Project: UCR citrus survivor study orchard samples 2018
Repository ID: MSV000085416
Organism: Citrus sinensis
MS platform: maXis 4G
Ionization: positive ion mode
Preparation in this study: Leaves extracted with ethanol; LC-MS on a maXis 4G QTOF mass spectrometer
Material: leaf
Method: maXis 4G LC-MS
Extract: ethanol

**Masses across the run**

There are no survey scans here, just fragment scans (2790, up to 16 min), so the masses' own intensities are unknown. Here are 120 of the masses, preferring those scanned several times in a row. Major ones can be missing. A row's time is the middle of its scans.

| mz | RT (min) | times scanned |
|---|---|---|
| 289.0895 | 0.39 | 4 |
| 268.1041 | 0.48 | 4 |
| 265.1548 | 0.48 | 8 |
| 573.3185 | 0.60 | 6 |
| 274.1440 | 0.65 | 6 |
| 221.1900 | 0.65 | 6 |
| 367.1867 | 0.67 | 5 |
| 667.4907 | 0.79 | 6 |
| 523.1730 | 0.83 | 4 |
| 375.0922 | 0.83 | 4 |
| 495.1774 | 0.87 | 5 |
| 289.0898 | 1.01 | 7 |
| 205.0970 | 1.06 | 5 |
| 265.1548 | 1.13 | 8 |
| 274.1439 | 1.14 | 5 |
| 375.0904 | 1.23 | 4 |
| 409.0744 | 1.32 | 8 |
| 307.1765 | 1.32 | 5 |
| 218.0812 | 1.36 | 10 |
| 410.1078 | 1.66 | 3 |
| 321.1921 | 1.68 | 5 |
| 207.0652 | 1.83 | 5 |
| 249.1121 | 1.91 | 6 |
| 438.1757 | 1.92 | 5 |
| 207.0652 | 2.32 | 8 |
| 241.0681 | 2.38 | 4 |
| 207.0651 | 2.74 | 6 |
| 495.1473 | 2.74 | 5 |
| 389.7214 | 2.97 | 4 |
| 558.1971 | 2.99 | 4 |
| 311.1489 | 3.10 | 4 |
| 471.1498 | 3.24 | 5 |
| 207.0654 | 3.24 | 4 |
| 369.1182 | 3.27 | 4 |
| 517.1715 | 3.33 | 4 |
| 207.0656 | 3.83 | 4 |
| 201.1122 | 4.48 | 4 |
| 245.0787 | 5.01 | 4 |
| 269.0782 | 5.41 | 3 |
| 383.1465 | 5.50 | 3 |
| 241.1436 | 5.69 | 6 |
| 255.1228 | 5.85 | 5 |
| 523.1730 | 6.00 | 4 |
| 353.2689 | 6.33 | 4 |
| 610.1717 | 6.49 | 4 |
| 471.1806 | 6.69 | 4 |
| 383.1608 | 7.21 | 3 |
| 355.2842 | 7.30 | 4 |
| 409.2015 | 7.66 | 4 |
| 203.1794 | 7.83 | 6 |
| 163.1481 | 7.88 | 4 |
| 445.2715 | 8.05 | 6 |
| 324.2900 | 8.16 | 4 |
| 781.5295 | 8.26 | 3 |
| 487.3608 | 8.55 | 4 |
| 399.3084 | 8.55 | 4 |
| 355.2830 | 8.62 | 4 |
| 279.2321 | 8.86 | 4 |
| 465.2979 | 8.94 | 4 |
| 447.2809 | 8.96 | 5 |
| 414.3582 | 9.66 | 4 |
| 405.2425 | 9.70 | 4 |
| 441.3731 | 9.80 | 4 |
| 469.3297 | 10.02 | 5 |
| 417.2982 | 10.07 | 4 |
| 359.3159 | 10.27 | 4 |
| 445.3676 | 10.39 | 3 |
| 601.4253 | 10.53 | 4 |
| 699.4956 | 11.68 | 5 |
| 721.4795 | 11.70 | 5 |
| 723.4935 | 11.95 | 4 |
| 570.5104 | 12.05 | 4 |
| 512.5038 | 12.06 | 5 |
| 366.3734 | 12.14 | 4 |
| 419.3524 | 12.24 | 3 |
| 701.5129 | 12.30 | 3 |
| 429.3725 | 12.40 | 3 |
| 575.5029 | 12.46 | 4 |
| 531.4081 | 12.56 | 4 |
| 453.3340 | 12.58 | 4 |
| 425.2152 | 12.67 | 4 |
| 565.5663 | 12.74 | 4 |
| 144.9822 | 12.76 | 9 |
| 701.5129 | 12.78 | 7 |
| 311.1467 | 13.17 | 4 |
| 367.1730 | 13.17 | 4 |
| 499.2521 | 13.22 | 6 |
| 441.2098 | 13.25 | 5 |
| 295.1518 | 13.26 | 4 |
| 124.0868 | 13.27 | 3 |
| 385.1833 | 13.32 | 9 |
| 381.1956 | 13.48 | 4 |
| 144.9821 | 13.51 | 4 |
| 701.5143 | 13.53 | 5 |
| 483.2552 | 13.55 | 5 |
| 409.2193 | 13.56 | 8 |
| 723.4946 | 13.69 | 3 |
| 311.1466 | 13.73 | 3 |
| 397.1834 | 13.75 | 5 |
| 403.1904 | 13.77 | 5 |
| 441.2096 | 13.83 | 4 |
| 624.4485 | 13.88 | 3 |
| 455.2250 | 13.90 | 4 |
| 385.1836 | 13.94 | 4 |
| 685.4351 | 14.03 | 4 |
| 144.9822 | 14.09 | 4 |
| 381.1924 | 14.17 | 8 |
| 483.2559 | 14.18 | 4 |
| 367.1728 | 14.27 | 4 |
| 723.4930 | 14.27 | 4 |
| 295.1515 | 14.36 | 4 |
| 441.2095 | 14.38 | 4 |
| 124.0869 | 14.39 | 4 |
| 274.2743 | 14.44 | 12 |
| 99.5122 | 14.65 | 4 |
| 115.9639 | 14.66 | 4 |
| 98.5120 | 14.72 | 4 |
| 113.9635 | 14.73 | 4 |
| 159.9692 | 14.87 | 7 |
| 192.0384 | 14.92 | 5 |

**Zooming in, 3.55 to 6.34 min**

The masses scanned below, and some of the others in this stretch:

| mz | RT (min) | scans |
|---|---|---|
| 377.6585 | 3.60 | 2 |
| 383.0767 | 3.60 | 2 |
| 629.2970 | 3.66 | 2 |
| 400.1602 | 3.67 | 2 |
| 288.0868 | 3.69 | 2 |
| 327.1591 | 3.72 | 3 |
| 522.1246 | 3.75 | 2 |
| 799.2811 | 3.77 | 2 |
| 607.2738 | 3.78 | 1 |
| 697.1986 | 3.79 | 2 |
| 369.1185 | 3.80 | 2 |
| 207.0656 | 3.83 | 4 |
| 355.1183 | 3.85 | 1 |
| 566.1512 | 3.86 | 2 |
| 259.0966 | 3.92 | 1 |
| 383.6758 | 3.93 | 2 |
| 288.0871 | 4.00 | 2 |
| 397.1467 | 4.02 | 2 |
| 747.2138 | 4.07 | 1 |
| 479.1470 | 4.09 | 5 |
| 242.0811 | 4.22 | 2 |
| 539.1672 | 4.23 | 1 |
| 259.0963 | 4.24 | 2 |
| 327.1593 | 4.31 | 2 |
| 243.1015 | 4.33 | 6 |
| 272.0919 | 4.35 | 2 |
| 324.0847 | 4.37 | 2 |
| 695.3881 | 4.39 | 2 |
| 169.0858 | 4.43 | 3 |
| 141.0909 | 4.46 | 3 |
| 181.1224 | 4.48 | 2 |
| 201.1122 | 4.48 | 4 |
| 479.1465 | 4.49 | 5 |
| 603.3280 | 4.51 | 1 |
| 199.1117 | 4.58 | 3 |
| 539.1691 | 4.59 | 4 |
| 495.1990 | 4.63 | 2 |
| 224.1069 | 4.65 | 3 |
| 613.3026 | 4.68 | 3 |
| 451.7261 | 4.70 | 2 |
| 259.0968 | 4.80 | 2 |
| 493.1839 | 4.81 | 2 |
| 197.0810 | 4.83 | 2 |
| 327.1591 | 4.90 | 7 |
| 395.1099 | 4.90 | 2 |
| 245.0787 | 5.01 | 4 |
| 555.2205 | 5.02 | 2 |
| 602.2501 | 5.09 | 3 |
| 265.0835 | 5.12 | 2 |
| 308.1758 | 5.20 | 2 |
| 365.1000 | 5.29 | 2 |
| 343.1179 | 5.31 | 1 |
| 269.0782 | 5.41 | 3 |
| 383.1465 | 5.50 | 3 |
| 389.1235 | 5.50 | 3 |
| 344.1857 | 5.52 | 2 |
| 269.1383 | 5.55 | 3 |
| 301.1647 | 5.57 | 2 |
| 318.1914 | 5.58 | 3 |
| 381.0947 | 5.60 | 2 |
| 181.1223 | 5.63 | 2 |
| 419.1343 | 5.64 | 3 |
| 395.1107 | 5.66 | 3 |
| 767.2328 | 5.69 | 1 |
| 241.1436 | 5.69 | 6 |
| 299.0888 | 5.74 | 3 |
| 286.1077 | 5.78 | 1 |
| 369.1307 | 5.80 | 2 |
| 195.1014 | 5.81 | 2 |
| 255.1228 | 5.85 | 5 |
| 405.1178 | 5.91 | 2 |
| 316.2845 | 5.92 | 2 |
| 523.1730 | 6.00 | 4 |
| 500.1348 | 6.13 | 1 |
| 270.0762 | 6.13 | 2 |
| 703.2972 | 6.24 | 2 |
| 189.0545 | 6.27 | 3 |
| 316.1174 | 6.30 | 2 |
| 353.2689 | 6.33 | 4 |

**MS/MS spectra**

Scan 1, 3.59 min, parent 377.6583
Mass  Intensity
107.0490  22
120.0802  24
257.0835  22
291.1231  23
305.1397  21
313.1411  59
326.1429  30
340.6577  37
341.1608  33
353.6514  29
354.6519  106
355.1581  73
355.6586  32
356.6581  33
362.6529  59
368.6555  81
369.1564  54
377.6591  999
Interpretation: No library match. No confident formula. Small ions: 120.0802 C8H10N+, 107.0490 C7H7O+. Commonly read as 120.0802 (phenylalanine immonium), though other structures fit.

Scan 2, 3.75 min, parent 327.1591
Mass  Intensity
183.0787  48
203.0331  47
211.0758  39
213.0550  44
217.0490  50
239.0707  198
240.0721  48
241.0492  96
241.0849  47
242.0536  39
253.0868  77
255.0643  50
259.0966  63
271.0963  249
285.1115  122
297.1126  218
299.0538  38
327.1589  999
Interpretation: Ion C20H23O4+, likely [M+H]+ of C20H22O4; structure open.
Peak assignments: m/z 203.0331 C11H7O4+; m/z 211.0758 C14H11O2+; m/z 213.0550 C13H9O3+; m/z 217.0490 C12H9O4+; m/z 239.0707 C15H11O3+; m/z 241.0492 C14H9O4+; m/z 241.0849 C15H13O3+; m/z 255.0643 C15H11O4+; m/z 259.0966 C15H15O4+; m/z 271.0963 C16H15O4+; m/z 285.1115 C17H17O4+; m/z 297.1126 C18H17O4+; m/z 327.1589 C20H23O4+ precursor
Candidates for C20H22O4 [M+H]+, with the chance of each: Dentatin, C=CC(C)(C)c1c2c(c(OC)c3ccc(=O)oc13)C=CC(C)(C)O2 29%; C=CC(C)(C)c1c(OC)c2c(c3ccc(=O)oc13)OC(C)(C)C=C2 17%; something else 54%

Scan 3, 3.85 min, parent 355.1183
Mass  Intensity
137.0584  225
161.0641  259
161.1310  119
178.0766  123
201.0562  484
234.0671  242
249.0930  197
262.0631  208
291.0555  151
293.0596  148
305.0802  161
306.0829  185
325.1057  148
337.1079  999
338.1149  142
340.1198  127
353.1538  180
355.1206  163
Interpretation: Tentative composition C20H19O6+. This scan alone may not settle the call.

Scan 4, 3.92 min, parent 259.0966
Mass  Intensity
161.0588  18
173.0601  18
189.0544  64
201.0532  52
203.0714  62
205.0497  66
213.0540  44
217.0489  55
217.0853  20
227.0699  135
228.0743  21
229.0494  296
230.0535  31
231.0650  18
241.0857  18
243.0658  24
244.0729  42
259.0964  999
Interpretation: Composition C15H15O4+; not identified further. Class: Coumarins and derivatives.
Peak assignments: m/z 161.0588 C10H9O2+; m/z 173.0601 C11H9O2+; m/z 189.0544 C11H9O3+; m/z 205.0497 C11H9O4+; m/z 213.0540 C13H9O3+; m/z 217.0489 C12H9O4+; m/z 217.0853 C13H13O3+; m/z 227.0699 C14H11O3+; m/z 229.0494 C13H9O4+; m/z 231.0650 C13H11O4+; m/z 241.0857 C15H13O3+; m/z 243.0658 C14H11O4+; m/z 244.0729 C14H12O4+•; m/z 259.0964 C15H15O4+ precursor

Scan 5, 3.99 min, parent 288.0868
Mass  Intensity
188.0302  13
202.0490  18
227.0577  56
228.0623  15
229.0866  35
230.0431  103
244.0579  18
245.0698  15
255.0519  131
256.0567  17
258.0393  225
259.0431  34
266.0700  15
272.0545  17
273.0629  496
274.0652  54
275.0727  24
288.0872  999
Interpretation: Ion C15H14NO5+, likely [M+H]+ of C15H13NO5; structure open. Class: Quinolines and derivatives.
Peak assignments: m/z 227.0577 C13H9NO3+•; m/z 229.0866 C14H13O3+; m/z 255.0519 C14H9NO4+•; m/z 258.0393 C13H8NO5+; m/z 273.0629 C14H11NO5+•; m/z 288.0872 C15H14NO5+ precursor
Candidates for C15H13NO5 [M+H]+, with the chance of each: Citrusinine II, COc1c(O)cc(O)c2c(=O)c3cccc(O)c3n(C)c12 24%; COc1c(O)cc(OC)c2c(=O)c3cccc(O)c3[nH]c12 (in silico) 5%; something else 71%

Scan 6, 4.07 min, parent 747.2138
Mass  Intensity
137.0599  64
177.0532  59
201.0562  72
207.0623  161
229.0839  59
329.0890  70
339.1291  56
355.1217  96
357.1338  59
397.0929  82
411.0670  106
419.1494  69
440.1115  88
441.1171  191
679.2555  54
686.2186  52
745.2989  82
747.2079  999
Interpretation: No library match. No confident formula. Small ions: 137.0599 C8H9O2+.

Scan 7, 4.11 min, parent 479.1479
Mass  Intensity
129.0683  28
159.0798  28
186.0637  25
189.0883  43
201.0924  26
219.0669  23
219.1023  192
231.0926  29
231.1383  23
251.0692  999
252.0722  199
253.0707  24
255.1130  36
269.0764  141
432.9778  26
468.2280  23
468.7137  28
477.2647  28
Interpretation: Composition C28H24NaO6+; not identified further.
Peak assignments: m/z 189.0883 C10H14NaO2+; m/z 251.0692 C16H11O3+

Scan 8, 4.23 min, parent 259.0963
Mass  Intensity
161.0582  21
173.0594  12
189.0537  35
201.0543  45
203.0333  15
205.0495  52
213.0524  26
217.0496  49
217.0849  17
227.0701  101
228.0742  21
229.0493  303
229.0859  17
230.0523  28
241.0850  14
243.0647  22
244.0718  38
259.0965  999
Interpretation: Ion C15H15O4+, likely [M+H]+ of C15H14O4; structure open. Class: Coumarins and derivatives.
Peak assignments: m/z 173.0594 C11H9O2+; m/z 189.0537 C11H9O3+; m/z 201.0543 C12H9O3+; m/z 203.0333 C11H7O4+; m/z 205.0495 C11H9O4+; m/z 217.0496 C12H9O4+; m/z 217.0849 C13H13O3+; m/z 227.0701 C14H11O3+; m/z 229.0493 C13H9O4+; m/z 229.0859 C14H13O3+; m/z 241.0850 C15H13O3+; m/z 243.0647 C14H11O4+; m/z 244.0718 C14H12O4+•; m/z 259.0965 C15H15O4+ precursor
Candidates for C15H14O4 [M+H]+, with the chance of each: Xanthoxyletin, COc1c2c(cc3oc(=O)ccc13)OC(C)(C)C=C2 24%; 5-Methoxyseselin, COc1cc2c(c3oc(=O)ccc13)C=CC(C)(C)O2 7%; something else 69%

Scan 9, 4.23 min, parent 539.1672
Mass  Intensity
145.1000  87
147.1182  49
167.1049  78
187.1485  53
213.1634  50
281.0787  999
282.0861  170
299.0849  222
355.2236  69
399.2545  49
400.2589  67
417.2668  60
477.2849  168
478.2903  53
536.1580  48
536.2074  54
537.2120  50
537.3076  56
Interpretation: Composition C30H28NaO8+; not identified further.
Peak assignments: m/z 145.1000 C11H13+; m/z 167.1049 C8H16NaO2+; m/z 187.1485 C14H19+; m/z 213.1634 C16H21+; m/z 281.0787 C15H14NaO4+; m/z 282.0861 C15H15NaO4+•

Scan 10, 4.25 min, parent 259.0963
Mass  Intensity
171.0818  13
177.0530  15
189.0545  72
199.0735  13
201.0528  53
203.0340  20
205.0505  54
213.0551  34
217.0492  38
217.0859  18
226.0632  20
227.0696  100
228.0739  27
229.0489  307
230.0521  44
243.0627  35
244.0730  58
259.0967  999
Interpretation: Ion C15H15O4+, likely [M+H]+ of C15H14O4; structure open. Class: Coumarins and derivatives.
Peak assignments: m/z 189.0545 C11H9O3+; m/z 203.0340 C11H7O4+; m/z 213.0551 C13H9O3+; m/z 217.0492 C12H9O4+; m/z 217.0859 C13H13O3+; m/z 227.0696 C14H11O3+; m/z 229.0489 C13H9O4+; m/z 244.0730 C14H12O4+•; m/z 259.0967 C15H15O4+ precursor
Candidates for C15H14O4 [M+H]+, with the chance of each: Xanthoxyletin, COc1c2c(cc3oc(=O)ccc13)OC(C)(C)C=C2 24%; 5-Methoxyseselin, COc1cc2c(c3oc(=O)ccc13)C=CC(C)(C)O2 7%; something else 69%

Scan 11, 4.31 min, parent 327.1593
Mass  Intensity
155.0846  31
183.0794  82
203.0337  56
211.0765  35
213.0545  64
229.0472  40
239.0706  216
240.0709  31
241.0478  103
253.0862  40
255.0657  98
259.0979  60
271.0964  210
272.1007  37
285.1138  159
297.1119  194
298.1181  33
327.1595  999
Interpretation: Ion C20H23O4+, likely [M+H]+ of C20H22O4; structure open.
Peak assignments: m/z 155.0846 C12H11+; m/z 183.0794 C13H11O+; m/z 203.0337 C11H7O4+; m/z 213.0545 C13H9O3+; m/z 239.0706 C15H11O3+; m/z 253.0862 C16H13O3+; m/z 255.0657 C15H11O4+; m/z 271.0964 C16H15O4+; m/z 297.1119 C18H17O4+; m/z 327.1595 C20H23O4+ precursor
Candidates for C20H22O4 [M+H]+, with the chance of each: Dentatin, C=CC(C)(C)c1c2c(c(OC)c3ccc(=O)oc13)C=CC(C)(C)O2 29%; C=CC(C)(C)c1c(OC)c2c(c3ccc(=O)oc13)OC(C)(C)C=C2 17%; something else 54%

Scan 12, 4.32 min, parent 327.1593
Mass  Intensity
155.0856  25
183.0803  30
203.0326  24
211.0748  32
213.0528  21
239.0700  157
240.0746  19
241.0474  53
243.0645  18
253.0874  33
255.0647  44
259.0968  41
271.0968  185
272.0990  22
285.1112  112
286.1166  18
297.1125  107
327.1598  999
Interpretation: Ion C20H23O4+, likely [M+H]+ of C20H22O4; structure open.
Peak assignments: m/z 155.0856 C12H11+; m/z 183.0803 C13H11O+; m/z 211.0748 C14H11O2+; m/z 239.0700 C15H11O3+; m/z 243.0645 C14H11O4+; m/z 255.0647 C15H11O4+; m/z 259.0968 C15H15O4+; m/z 271.0968 C16H15O4+; m/z 285.1112 C17H17O4+; m/z 297.1125 C18H17O4+; m/z 327.1598 C20H23O4+ precursor
Candidates for C20H22O4 [M+H]+, with the chance of each: Dentatin, C=CC(C)(C)c1c2c(c(OC)c3ccc(=O)oc13)C=CC(C)(C)O2 29%; C=CC(C)(C)c1c(OC)c2c(c3ccc(=O)oc13)OC(C)(C)C=C2 17%; something else 54%

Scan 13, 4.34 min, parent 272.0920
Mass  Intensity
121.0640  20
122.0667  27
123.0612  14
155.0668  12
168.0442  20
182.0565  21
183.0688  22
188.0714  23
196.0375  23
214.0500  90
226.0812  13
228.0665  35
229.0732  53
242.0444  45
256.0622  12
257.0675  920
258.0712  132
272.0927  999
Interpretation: Ion C15H14NO4+, likely [M+H]+ of C15H13NO4; structure open.
Peak assignments: m/z 214.0500 C12H8NO3+; m/z 242.0444 C13H8NO4+; m/z 257.0675 C14H11NO4+•; m/z 272.0927 C15H14NO4+ precursor

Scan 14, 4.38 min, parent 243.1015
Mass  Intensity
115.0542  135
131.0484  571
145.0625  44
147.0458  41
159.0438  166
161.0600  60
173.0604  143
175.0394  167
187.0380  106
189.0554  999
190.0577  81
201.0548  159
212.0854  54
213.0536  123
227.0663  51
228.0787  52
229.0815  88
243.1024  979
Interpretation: Composition C15H15O3+; not identified further. Class: Coumarins and derivatives.
Peak assignments: m/z 115.0542 C9H7+; m/z 131.0484 C9H7O+; m/z 159.0438 C10H7O2+; m/z 161.0600 C10H9O2+; m/z 173.0604 C11H9O2+; m/z 175.0394 C10H7O3+; m/z 187.0380 C11H7O3+; m/z 189.0554 C11H9O3+; m/z 201.0548 C12H9O3+; m/z 213.0536 C13H9O3+; m/z 243.1024 C15H15O3+ precursor

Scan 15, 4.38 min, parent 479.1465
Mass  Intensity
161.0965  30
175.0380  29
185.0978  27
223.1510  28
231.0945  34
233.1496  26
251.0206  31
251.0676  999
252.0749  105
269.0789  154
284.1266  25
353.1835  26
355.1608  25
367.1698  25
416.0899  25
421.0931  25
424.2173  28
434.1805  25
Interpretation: Composition C28H24NaO6+; not identified further.
Peak assignments: m/z 251.0676 C14H12NaO3+; m/z 252.0749 C14H13NaO3+•; m/z 269.0789 C14H14NaO4+

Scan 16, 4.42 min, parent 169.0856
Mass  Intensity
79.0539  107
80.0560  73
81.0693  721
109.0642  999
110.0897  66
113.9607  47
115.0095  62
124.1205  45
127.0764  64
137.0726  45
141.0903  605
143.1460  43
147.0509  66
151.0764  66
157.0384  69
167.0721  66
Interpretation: Composition C9H13O3+; not identified further.
Peak assignments: m/z 79.0539 C6H7+; m/z 81.0693 C6H9+; m/z 109.0642 C7H9O+; m/z 141.0903 C8H13O2+

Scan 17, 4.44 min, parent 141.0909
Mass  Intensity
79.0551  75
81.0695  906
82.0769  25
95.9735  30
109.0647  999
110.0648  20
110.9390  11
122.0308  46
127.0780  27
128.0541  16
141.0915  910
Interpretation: Composition C8H13O2+; not identified further.
Peak assignments: m/z 79.0551 C6H7+; m/z 81.0695 C6H9+; m/z 109.0647 C7H9O+; m/z 141.0915 C8H13O2+ precursor

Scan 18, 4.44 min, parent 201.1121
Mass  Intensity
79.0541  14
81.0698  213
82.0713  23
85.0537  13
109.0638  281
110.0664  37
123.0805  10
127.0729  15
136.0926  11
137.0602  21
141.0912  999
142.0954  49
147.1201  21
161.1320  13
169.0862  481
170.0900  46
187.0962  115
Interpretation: Ion C10H17O4+, likely [M+H]+ of C10H16O4; structure open.
Peak assignments: m/z 81.0698 C6H9+; m/z 109.0638 C7H9O+; m/z 141.0912 C8H13O2+; m/z 169.0862 C9H13O3+; m/z 187.0962 C9H15O4+
Candidates for C10H16O4 [M+H]+, with the chance of each: dimethyl cyclohexanedicarboxylate, COC(=O)C1CCC(C(=O)OC)CC1 21%; dimethyl cyclohexane-1,1-dicarboxylate, COC(=O)C1(C(=O)OC)CCCCC1 8%; dimethyl (1R,2R)-cyclohexane-1,2-dicarboxylate, COC(=O)C1CCCCC1C(=O)OC 4%; dimethyl 3-methylcyclopentane-1,1-dicarboxylate, COC(=O)C1(C(=O)OC)CCC(C)C1 4%; something else 63%

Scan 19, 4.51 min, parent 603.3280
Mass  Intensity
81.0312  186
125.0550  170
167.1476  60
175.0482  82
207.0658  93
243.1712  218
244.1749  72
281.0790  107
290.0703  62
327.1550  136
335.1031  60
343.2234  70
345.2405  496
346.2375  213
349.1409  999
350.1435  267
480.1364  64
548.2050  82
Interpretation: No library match. No confident formula.

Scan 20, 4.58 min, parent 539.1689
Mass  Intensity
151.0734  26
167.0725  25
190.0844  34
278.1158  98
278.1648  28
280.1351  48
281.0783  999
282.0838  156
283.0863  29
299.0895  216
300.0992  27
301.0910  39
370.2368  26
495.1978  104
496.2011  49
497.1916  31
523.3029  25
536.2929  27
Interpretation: Composition C30H28NaO8+; not identified further.
Peak assignments: m/z 281.0783 C15H14NaO4+; m/z 299.0895 C15H16NaO5+

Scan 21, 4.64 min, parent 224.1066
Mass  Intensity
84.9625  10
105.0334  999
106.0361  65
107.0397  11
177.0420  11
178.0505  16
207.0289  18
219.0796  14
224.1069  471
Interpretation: Composition C15H14NO+; not identified further.
Peak assignments: m/z 105.0334 C7H5O+; m/z 224.1069 C15H14NO+ precursor

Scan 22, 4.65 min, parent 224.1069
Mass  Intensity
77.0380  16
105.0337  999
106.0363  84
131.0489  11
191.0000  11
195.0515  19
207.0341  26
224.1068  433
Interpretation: Composition C15H14NO+; not identified further.
Peak assignments: m/z 105.0337 C7H5O+; m/z 224.1068 C15H14NO+ precursor

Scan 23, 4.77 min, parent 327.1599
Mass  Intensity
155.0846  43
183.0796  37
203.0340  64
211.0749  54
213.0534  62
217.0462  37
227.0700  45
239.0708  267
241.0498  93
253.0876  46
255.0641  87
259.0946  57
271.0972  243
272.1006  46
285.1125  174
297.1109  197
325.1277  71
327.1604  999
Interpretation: Ion C20H23O4+, likely [M+H]+ of C20H22O4; structure open.
Peak assignments: m/z 155.0846 C12H11+; m/z 183.0796 C13H11O+; m/z 203.0340 C11H7O4+; m/z 211.0749 C14H11O2+; m/z 213.0534 C13H9O3+; m/z 227.0700 C14H11O3+; m/z 239.0708 C15H11O3+; m/z 241.0498 C14H9O4+; m/z 255.0641 C15H11O4+; m/z 285.1125 C17H17O4+; m/z 297.1109 C18H17O4+; m/z 327.1604 C20H23O4+ precursor
Candidates for C20H22O4 [M+H]+, with the chance of each: Dentatin, C=CC(C)(C)c1c2c(c(OC)c3ccc(=O)oc13)C=CC(C)(C)O2 29%; C=CC(C)(C)c1c(OC)c2c(c3ccc(=O)oc13)OC(C)(C)C=C2 17%; something else 54%

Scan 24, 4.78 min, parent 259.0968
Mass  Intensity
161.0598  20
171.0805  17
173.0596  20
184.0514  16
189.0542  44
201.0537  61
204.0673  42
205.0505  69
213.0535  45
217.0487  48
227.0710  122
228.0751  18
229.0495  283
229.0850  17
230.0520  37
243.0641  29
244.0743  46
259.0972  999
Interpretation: Ion C15H15O4+, likely [M+H]+ of C15H14O4; structure open.
Peak assignments: m/z 161.0598 C10H9O2+; m/z 171.0805 C12H11O+; m/z 173.0596 C11H9O2+; m/z 189.0542 C11H9O3+; m/z 201.0537 C12H9O3+; m/z 213.0535 C13H9O3+; m/z 217.0487 C12H9O4+; m/z 227.0710 C14H11O3+; m/z 229.0495 C13H9O4+; m/z 229.0850 C14H13O3+; m/z 243.0641 C14H11O4+; m/z 259.0972 C15H15O4+ precursor
Candidates for C15H14O4 [M+H]+, with the chance of each: Xanthoxyletin, COc1c2c(cc3oc(=O)ccc13)OC(C)(C)C=C2 24%; 5-Methoxyseselin, COc1cc2c(c3oc(=O)ccc13)C=CC(C)(C)O2 7%; something else 69%

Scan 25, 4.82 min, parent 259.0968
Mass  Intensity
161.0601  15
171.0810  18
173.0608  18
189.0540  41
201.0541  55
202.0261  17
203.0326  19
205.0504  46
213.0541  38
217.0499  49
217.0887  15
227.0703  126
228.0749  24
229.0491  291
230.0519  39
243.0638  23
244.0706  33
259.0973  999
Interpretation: Ion C15H15O4+, likely [M+H]+ of C15H14O4; structure open. Class: Coumarins and derivatives.
Peak assignments: m/z 161.0601 C10H9O2+; m/z 171.0810 C12H11O+; m/z 189.0540 C11H9O3+; m/z 201.0541 C12H9O3+; m/z 213.0541 C13H9O3+; m/z 217.0499 C12H9O4+; m/z 227.0703 C14H11O3+; m/z 229.0491 C13H9O4+; m/z 259.0973 C15H15O4+ precursor
Candidates for C15H14O4 [M+H]+, with the chance of each: Xanthoxyletin, COc1c2c(cc3oc(=O)ccc13)OC(C)(C)C=C2 24%; 5-Methoxyseselin, COc1cc2c(c3oc(=O)ccc13)C=CC(C)(C)O2 7%; something else 69%

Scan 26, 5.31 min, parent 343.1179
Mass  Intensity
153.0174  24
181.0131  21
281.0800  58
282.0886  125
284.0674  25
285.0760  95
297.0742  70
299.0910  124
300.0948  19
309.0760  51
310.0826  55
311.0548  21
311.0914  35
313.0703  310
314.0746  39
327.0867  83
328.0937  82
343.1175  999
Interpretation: [M+H]+ of Scutellarein tetramethyl ether (C19H18O6); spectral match. COc1ccc(-c2cc(=O)c3c(OC)c(OC)c(OC)cc3o2)cc1. (Phenylpropanoids and polyketides / Flavonoids).
Peak assignments: m/z 153.0174 C7H5O4+; m/z 181.0131 C8H5O5+; m/z 281.0800 C17H13O4+; m/z 282.0886 C17H14O4+•; m/z 285.0760 C16H13O5+; m/z 299.0910 C17H15O5+; m/z 309.0760 C18H13O5+; m/z 310.0826 C18H14O5+•; m/z 311.0914 C18H15O5+; m/z 313.0703 C17H13O6+; m/z 327.0867 C18H15O6+; m/z 328.0937 C18H16O6+•; m/z 343.1175 C19H19O6+ precursor

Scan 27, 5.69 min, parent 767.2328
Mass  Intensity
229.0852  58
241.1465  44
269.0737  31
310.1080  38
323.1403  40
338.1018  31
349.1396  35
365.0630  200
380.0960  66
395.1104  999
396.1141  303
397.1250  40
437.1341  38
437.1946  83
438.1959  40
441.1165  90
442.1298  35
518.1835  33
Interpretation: Tentative composition C40H40NaO14+. This scan alone may not settle the call.
Peak assignments: m/z 229.0852 C14H13O3+; m/z 323.1403 C22H20NaO+; m/z 365.0630 C18H14NaO7+; m/z 395.1104 C20H20NaO7+; m/z 437.1946 C26H29O6+; m/z 441.1165 C23H21O9+

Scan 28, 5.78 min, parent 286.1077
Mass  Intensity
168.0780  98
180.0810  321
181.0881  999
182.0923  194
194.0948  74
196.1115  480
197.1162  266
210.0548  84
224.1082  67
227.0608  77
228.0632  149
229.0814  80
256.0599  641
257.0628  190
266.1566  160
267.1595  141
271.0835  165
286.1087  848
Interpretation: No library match. Ranked ion formulas (unconfirmed): C16H16NO4+, score 0.82. If right, neutral C16H15NO4, [M+H]+. Under C16H16NO4+: peaks explained: 256.0599 C14H10NO4+, 210.0548 C13H8NO2+, 196.1115 C14H14N+, 180.0810 C13H10N+.

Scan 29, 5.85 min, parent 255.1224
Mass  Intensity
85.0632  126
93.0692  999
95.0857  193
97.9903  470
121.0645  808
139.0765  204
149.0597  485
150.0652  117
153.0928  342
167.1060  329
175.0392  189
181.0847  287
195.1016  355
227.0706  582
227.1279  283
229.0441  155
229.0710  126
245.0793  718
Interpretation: Composition C13H19O5+; not identified further.
Peak assignments: m/z 93.0692 C7H9+; m/z 95.0857 C7H11+; m/z 121.0645 C8H9O+; m/z 149.0597 C9H9O2+; m/z 167.1060 C10H15O2+; m/z 175.0392 C10H7O3+; m/z 195.1016 C11H15O3+; m/z 227.1279 C12H19O4+

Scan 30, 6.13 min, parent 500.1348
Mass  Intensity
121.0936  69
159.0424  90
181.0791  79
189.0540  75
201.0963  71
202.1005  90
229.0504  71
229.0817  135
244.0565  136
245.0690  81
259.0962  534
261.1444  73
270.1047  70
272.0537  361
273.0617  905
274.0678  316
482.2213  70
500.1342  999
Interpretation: Composition C28H22NO8+; not identified further. This scan alone may not settle the call.

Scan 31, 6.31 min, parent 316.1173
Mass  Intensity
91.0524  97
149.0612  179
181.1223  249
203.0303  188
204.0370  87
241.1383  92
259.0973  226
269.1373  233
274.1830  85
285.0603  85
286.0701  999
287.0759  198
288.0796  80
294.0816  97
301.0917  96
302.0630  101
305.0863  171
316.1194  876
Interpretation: Composition C17H18NO5+; not identified further. This scan alone may not settle the call.

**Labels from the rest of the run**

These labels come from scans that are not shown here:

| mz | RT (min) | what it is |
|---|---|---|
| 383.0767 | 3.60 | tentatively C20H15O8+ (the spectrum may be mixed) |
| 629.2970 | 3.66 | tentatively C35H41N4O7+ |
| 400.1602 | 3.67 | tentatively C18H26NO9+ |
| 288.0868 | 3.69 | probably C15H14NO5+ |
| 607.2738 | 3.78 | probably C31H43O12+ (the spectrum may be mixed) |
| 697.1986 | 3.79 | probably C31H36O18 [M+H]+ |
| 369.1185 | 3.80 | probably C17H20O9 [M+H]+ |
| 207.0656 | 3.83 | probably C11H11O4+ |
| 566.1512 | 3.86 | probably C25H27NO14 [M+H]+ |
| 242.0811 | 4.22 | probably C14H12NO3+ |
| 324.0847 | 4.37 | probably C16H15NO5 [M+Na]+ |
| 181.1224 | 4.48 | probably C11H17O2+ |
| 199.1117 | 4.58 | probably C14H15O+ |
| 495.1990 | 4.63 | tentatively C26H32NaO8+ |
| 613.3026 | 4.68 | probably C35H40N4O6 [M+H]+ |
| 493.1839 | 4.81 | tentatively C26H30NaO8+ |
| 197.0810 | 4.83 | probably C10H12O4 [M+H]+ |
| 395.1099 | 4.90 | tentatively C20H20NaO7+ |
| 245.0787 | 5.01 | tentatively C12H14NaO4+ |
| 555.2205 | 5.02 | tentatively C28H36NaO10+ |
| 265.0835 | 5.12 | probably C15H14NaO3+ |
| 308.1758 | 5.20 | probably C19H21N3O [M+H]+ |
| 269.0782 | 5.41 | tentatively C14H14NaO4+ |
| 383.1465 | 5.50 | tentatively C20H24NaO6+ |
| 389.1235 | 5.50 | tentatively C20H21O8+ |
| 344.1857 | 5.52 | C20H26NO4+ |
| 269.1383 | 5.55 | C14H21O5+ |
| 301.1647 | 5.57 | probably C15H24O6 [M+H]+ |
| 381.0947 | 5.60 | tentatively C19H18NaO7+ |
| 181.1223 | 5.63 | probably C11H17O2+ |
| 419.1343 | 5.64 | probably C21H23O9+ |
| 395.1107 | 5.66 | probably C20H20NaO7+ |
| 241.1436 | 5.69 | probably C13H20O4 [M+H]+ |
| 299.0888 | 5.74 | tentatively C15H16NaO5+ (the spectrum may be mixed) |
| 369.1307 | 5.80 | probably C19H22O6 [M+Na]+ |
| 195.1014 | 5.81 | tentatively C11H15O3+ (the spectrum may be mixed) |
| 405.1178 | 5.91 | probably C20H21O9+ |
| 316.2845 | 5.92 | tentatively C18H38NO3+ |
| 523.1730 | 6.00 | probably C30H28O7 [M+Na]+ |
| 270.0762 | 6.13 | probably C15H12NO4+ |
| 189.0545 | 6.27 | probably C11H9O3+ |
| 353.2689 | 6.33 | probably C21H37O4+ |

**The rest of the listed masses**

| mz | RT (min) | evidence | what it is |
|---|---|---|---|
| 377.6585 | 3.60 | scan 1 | unassigned |
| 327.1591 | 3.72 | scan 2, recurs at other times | probably C20H22O4 [M+H]+ (perhaps background, or a peak's tail) |
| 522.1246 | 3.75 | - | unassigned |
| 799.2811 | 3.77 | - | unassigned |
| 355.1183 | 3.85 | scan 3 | tentatively C20H19O6+ |
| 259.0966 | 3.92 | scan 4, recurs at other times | C15H15O4+ (perhaps background, or a peak's tail) |
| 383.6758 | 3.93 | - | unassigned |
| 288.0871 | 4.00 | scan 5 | probably C15H13NO5 [M+H]+ |
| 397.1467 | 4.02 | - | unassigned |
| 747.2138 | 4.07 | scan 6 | unassigned |
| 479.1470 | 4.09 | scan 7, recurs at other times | C28H24NaO6+ (perhaps background, or a peak's tail) |
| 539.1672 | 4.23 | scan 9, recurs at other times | C30H28NaO8+ (perhaps background, or a peak's tail) |
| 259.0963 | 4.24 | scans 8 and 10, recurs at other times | probably C15H14O4 [M+H]+ (perhaps background, or a peak's tail) |
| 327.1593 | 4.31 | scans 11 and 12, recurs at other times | probably C20H22O4 [M+H]+ (perhaps background, or a peak's tail) |
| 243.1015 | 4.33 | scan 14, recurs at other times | C15H15O3+ (perhaps background, or a peak's tail) |
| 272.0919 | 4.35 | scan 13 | probably C15H13NO4 [M+H]+ |
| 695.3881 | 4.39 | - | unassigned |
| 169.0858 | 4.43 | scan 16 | C9H13O3+ |
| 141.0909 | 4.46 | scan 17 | C8H13O2+ |
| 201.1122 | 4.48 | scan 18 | probably C10H16O4 [M+H]+ |
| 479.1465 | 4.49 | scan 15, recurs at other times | C28H24NaO6+ (perhaps background, or a peak's tail) |
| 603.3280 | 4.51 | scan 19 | unassigned |
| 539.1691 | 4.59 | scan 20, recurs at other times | C30H28NaO8+ (perhaps background, or a peak's tail) |
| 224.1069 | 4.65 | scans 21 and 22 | C15H14NO+ |
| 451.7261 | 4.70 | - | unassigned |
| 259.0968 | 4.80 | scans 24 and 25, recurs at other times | probably C15H14O4 [M+H]+ (perhaps background, or a peak's tail) |
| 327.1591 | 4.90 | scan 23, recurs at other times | probably C20H22O4 [M+H]+ (perhaps background, or a peak's tail) |
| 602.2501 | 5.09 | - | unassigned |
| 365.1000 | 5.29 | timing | probably [M+Na]+ of the molecule that gives 343.1179 (putatively Scutellarein tetramethyl ether) |
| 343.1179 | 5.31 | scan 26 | putatively Scutellarein tetramethyl ether, C19H18O6 [M+H]+ |
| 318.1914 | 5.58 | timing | probably [M+NH4]+ of the molecule that gives 301.1647 (C15H24O6) |
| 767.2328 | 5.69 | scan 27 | tentatively C40H40NaO14+ |
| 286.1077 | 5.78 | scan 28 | unassigned |
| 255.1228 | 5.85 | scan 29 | C13H19O5+ |
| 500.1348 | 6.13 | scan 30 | probably C28H22NO8+ |
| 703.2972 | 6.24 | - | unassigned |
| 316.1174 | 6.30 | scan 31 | probably C17H18NO5+ |

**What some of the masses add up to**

- At 5.31 min, 2 masses probably come from one molecule, putatively Scutellarein tetramethyl ether (C19H18O6): 343.1179 [M+H]+ and 365.1000 [M+Na]+.
- At 5.57 min, 2 masses probably come from one molecule, C15H24O6: 301.1647 [M+H]+ and 318.1914 [M+NH4]+.